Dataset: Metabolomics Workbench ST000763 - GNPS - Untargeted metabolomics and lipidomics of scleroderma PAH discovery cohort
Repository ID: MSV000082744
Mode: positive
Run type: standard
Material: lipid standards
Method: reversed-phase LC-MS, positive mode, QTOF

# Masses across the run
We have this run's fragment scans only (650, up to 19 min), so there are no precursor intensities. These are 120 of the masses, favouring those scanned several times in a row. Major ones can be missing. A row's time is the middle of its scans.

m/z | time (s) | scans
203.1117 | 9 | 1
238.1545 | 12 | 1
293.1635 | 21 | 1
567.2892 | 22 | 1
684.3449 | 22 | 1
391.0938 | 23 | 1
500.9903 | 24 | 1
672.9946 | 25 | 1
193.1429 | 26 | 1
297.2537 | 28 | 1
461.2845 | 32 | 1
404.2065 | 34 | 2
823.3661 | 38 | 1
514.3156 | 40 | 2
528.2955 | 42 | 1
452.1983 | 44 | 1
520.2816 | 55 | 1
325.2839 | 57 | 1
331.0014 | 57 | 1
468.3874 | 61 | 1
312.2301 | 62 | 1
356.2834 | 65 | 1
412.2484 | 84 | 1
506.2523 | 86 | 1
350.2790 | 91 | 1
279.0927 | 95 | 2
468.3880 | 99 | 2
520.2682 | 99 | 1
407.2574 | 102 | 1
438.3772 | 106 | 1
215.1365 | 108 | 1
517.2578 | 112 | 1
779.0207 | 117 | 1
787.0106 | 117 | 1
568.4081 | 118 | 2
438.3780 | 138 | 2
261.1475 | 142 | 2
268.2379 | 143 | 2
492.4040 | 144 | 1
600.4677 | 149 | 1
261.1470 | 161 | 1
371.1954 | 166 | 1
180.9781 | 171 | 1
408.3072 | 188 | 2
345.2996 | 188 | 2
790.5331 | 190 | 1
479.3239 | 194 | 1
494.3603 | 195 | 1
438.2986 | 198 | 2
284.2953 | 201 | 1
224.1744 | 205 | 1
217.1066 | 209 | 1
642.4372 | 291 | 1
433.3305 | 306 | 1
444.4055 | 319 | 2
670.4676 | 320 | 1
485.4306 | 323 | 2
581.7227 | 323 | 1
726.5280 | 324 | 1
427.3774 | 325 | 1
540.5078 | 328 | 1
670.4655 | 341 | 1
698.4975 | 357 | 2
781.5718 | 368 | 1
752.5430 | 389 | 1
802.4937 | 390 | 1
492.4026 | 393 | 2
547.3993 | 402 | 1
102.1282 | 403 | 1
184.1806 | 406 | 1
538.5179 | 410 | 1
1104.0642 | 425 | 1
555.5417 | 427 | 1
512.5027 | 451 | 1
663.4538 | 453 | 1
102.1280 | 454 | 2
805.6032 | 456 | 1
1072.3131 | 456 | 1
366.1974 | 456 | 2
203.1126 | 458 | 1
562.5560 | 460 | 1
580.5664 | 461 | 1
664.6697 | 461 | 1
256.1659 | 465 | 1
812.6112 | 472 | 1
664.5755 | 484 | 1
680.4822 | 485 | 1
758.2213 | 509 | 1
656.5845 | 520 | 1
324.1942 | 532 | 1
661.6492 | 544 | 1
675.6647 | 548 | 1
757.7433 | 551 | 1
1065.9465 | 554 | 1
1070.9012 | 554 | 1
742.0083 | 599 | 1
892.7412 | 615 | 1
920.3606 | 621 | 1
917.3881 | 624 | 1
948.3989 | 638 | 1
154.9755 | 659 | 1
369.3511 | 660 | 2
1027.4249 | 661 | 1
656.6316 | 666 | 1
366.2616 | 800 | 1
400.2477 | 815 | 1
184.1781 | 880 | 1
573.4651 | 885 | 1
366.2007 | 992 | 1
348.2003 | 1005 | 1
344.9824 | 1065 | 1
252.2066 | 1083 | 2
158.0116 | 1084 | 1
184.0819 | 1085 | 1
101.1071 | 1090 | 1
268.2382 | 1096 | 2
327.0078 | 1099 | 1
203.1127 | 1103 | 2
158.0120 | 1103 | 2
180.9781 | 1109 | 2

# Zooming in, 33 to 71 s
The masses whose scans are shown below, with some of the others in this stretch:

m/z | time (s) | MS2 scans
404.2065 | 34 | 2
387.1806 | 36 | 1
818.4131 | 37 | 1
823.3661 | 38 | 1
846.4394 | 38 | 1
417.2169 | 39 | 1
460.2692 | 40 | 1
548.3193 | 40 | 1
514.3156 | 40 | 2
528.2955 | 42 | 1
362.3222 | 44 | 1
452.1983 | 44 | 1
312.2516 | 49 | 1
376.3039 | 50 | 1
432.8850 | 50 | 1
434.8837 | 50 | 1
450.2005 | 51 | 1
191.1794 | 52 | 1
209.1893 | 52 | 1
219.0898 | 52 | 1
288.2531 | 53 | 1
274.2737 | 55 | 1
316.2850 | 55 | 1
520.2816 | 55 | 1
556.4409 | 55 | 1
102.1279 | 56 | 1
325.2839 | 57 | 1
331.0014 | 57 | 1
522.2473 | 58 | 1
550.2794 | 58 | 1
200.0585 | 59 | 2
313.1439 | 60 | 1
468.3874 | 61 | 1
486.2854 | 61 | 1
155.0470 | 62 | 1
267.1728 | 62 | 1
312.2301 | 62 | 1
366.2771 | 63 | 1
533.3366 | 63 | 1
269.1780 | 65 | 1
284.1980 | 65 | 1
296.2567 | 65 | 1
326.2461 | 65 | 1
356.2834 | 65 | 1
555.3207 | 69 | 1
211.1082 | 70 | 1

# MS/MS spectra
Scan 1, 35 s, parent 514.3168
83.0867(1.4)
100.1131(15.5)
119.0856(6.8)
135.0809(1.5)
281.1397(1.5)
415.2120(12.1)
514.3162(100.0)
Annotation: Formula candidates: C30H44NO6+ 0.58. Assuming C30H44NO6+: fragments: 415.2120 C24H31O6+, 281.1397 C15H21O5+, 135.0809 C9H11O+, 119.0856 C9H11+, 100.1131 C6H14N+, 83.0867 C6H11+.

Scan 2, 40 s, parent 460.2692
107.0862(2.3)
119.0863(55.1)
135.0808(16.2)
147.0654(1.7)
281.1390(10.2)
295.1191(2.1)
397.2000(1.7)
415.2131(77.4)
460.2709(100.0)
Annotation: Best ion formula, uncertain: C26H38NO6+. Confidence 0.59.
Assigned peaks: m/z 460.2709 C26H38NO6+ precursor; m/z 415.2131 C24H31O6+ (loss of C2H7N); m/z 281.1390 C15H21O5+; m/z 135.0808 C9H11O+; m/z 119.0863 C9H11+

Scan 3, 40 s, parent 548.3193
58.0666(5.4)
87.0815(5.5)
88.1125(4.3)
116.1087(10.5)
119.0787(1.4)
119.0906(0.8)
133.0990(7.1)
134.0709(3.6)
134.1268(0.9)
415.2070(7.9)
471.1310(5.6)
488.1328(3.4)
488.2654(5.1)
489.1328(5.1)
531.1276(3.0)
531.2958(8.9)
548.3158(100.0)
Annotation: Losses from the precursor: NH3 to 531.2958. Small ions: 88.1125 C5H14N+, 87.0815 C5H11O+.

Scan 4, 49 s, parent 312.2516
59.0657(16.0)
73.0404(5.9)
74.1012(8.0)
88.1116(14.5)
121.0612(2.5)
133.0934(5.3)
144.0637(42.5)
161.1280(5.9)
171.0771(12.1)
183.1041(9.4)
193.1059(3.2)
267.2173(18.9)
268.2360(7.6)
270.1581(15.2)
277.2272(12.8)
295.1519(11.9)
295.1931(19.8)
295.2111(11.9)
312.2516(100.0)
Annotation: Best ion formula, uncertain: C18H34NO3+. A better scan would help confirm this.

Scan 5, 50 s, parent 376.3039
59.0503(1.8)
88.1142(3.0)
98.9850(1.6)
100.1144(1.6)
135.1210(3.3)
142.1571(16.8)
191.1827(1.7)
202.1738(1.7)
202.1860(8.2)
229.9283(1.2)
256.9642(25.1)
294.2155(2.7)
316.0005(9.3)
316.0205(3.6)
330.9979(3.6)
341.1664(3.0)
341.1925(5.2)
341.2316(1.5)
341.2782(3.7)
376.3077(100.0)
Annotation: Best ion formula, uncertain: C20H42NO5+. A better scan would help confirm this.

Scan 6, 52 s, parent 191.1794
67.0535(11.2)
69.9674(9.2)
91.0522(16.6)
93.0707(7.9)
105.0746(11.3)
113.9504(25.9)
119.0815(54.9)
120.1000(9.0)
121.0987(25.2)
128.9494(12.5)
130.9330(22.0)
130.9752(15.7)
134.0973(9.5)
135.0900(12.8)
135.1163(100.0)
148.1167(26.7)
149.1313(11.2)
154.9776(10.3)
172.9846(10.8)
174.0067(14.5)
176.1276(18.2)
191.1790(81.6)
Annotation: Best ion formula, uncertain: C14H23+.

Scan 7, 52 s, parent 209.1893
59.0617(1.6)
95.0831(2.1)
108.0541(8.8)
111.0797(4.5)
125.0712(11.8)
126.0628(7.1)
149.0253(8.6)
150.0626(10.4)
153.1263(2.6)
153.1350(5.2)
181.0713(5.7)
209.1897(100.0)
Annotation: Best ion formula, uncertain: C14H25O+. A better scan would help confirm this.

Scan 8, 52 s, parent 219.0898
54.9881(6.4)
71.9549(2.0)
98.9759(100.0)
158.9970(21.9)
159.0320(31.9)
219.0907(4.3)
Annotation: Likely metal adduct ion. Confidence 0.71.

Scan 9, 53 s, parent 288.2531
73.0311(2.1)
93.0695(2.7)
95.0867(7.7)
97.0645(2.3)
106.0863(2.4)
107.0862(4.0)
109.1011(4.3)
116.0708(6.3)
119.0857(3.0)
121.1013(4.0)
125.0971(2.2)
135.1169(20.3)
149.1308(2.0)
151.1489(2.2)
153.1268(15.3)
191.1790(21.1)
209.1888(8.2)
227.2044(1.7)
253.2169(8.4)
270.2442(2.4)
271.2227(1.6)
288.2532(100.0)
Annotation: Ion formula C16H34NO3+; adduct and structure open. Confidence 0.95.
Assigned peaks: m/z 288.2532 C16H34NO3+ precursor; m/z 270.2442 C16H32NO2+ (loss of H2O); m/z 253.2169 C16H29O2+ (loss of H2O + NH3); m/z 209.1888 C14H25O+; m/z 191.1790 C14H23+; m/z 153.1268 C10H17O+; m/z 151.1489 C11H19+; m/z 135.1169 C10H15+; m/z 125.0971 C8H13O+; m/z 121.1013 C9H13+; m/z 119.0857 C9H11+; m/z 109.1011 C8H13+; m/z 107.0862 C8H11+; m/z 97.0645 C6H9O+; m/z 95.0867 C7H11+; m/z 93.0695 C7H9+

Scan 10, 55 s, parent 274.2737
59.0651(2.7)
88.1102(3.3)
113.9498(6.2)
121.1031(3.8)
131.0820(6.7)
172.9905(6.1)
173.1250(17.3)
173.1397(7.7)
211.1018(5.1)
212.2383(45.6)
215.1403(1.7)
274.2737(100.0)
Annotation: Likely formula C16H35NO2 ([M+H]+, ion C16H36NO2+).

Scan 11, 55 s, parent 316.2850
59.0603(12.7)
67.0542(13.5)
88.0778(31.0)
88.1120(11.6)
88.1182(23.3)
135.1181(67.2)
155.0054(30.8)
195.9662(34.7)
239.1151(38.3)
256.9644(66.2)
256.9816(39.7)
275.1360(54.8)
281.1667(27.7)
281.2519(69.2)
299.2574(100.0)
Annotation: Losses from the precursor: NH3 to 299.2574. Small ions: 88.1120 C5H14N+, 67.0542 C5H7+, 59.0603 C2H7N2+.

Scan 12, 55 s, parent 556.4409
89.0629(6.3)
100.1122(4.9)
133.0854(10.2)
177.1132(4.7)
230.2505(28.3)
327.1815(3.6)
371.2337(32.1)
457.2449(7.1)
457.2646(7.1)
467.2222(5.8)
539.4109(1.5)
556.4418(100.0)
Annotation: Ion formula C28H62NO9+; adduct and structure open.

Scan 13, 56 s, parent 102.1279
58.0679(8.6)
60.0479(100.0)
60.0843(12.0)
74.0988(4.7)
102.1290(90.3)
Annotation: Best ion formula, uncertain: C6H16N+.

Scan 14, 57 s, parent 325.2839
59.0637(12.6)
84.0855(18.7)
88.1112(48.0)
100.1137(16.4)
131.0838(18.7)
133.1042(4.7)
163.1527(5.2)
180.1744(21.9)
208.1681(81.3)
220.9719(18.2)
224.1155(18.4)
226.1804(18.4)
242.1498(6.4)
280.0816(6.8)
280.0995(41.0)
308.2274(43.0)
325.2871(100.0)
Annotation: Best ion formula, uncertain: C19H37N2O2+.

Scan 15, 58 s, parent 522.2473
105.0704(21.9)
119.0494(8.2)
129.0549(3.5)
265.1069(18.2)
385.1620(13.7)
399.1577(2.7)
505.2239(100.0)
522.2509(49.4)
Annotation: Losses from the precursor: NH3 to 505.2239. Small ions: 105.0704 C8H9+.

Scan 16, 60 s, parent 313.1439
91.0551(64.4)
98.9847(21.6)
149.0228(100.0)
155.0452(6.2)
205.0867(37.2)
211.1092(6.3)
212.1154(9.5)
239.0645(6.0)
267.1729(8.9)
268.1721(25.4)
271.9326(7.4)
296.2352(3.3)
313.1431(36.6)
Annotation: Likely Benzyl butyl phthalate, CCCCOC(=O)c1ccccc1C(=O)OCc1ccccc1 or a close isomer (C19H20O4, [M+H]+). Confidence 0.89.
Assigned peaks: m/z 313.1431 C19H21O4+ precursor; m/z 205.0867 C12H13O3+; m/z 149.0228 C8H5O3+; m/z 91.0551 C7H7+

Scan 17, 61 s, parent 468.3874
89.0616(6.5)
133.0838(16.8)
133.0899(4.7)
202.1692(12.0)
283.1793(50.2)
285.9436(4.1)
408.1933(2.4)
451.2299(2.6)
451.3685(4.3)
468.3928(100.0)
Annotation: Best ion formula, uncertain: C24H54NO7+. This spectrum alone may not be enough to confirm it.

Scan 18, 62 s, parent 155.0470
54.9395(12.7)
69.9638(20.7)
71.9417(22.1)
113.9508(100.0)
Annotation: Likely inorganic or metal-containing ion. Confidence 0.80.

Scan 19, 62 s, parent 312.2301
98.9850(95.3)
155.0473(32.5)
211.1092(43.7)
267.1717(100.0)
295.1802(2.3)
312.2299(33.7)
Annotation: Likely formula C14H31O4P ([M+NH4]+, ion C14H35NO4P+). Confidence 0.71.
Structure candidates for C14H31O4P [M+NH4]+, most likely first: dibutyl hexyl phosphate, CCCCCCOP(=O)(OCCCC)OCCCC, p=0.11; butyl ethyl octyl phosphate, CCCCCCCCOP(=O)(OCC)OCCCC, p=0.04; something else, p=0.85
Assigned peaks: m/z 312.2299 C14H35NO4P+ precursor; m/z 267.1717 C12H28O4P+ (loss of C2H7N); m/z 211.1092 C8H20O4P+; m/z 155.0473 C4H12O4P+; m/z 98.9850 H4O4P+

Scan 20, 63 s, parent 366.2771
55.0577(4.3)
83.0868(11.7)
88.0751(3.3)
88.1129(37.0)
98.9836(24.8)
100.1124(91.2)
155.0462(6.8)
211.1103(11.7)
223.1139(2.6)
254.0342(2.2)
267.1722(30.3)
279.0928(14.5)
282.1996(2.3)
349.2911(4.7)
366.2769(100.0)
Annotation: Best ion formula, uncertain: C18H41NO4P+. Confidence 0.69. Class: Organic phosphoric acids and derivatives.
Assigned peaks: m/z 366.2769 C18H41NO4P+ precursor; m/z 267.1722 C12H28O4P+ (loss of C6H13N); m/z 211.1103 C8H20O4P+; m/z 155.0462 C4H12O4P+; m/z 100.1124 C6H14N+; m/z 98.9836 H4O4P+; m/z 88.1129 C5H14N+; m/z 83.0868 C6H11+

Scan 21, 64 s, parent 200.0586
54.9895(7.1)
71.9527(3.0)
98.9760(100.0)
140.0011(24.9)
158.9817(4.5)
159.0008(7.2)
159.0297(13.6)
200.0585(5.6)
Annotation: Probably not a sample metabolite as such: calcium adduct ion, CaC7H14NO3+. Confidence 0.58.

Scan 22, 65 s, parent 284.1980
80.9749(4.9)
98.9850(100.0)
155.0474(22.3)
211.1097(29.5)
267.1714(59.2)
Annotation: [M+NH4]+ of C12H27O4P: Tributyl phosphate, CCCCOP(=O)(OCCCC)OCCCC. Confidence 0.96.
Structure candidates for C12H27O4P [M+NH4]+, most likely first: Tributyl phosphate, CCCCOP(=O)(OCCCC)OCCCC, p=0.96; something else, p=0.04
Assigned peaks: m/z 267.1714 C12H28O4P+ (loss of NH3); m/z 211.1097 C8H20O4P+ (loss of C4H11N); m/z 155.0474 C4H12O4P+; m/z 98.9850 H4O4P+

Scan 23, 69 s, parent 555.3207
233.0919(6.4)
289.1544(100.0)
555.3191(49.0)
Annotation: Comes out with scan 22, and together they fit one molecule, C12H27O4P, as [M+NH4]+ there and [2M+Na]+ here. The ion is then C24H54NaO8P2+.

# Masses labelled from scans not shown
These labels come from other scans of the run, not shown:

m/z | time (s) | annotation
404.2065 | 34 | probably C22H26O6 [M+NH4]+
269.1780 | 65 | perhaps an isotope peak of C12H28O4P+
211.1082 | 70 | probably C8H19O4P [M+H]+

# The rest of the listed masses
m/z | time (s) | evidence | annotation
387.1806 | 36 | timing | probably [M+H]+ of the molecule that gives 404.2065 (C22H26O6)
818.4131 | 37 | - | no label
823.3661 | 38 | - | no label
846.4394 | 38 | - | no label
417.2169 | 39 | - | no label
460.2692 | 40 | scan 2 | tentatively C26H38NO6+
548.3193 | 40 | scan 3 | no label
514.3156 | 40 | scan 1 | no label
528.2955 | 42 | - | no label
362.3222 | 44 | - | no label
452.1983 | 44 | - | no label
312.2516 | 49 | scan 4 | tentatively C18H34NO3+
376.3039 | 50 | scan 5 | tentatively C20H42NO5+
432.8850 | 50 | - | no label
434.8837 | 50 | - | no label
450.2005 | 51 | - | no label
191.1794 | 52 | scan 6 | tentatively C14H23+
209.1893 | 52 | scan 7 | tentatively C14H25O+
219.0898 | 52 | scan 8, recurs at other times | probably a metal adduct ion (perhaps background, or a peak's tail)
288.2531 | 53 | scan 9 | C16H34NO3+
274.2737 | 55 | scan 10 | probably C16H35NO2 [M+H]+
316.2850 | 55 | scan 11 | no label
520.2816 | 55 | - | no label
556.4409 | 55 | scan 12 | probably C28H62NO9+
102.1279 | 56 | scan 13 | tentatively C6H16N+
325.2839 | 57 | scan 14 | tentatively C19H37N2O2+
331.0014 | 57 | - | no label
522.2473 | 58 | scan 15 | no label
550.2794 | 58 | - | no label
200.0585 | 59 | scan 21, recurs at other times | probably a calcium adduct ion (perhaps background, or a peak's tail)
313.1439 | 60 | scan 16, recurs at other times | likely Benzyl butyl phthalate or an isomer, C19H20O4 [M+H]+, usually a lab contaminant (perhaps background, or a peak's tail)
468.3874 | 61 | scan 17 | tentatively C24H54NO7+
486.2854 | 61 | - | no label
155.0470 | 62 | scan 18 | probably an inorganic or metal-containing ion
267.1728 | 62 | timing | probably [M+H]+ of the molecule that gives 284.1980 (Tributyl phosphate), usually a lab contaminant
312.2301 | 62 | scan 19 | probably C14H31O4P [M+NH4]+
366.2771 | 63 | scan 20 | tentatively C18H41NO4P+
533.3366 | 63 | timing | probably [2M+H]+ of the molecule that gives 284.1980 (Tributyl phosphate), usually a lab contaminant
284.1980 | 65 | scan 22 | Tributyl phosphate, C12H27O4P [M+NH4]+, usually a lab contaminant
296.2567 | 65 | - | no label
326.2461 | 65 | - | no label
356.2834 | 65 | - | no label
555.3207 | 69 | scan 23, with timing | probably [2M+Na]+ of the molecule that gives 284.1980 (Tributyl phosphate), usually a lab contaminant

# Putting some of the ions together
- At 34 s, 2 masses probably come from one molecule, C22H26O6: 404.2065 [M+NH4]+ and 387.1806 [M+H]+.
- At 65 s, 4 masses probably come from one molecule, Tributyl phosphate (C12H27O4P), usually a lab contaminant: 284.1980 [M+NH4]+, 267.1728 [M+H]+, 533.3366 [2M+H]+ and 555.3207 [2M+Na]+.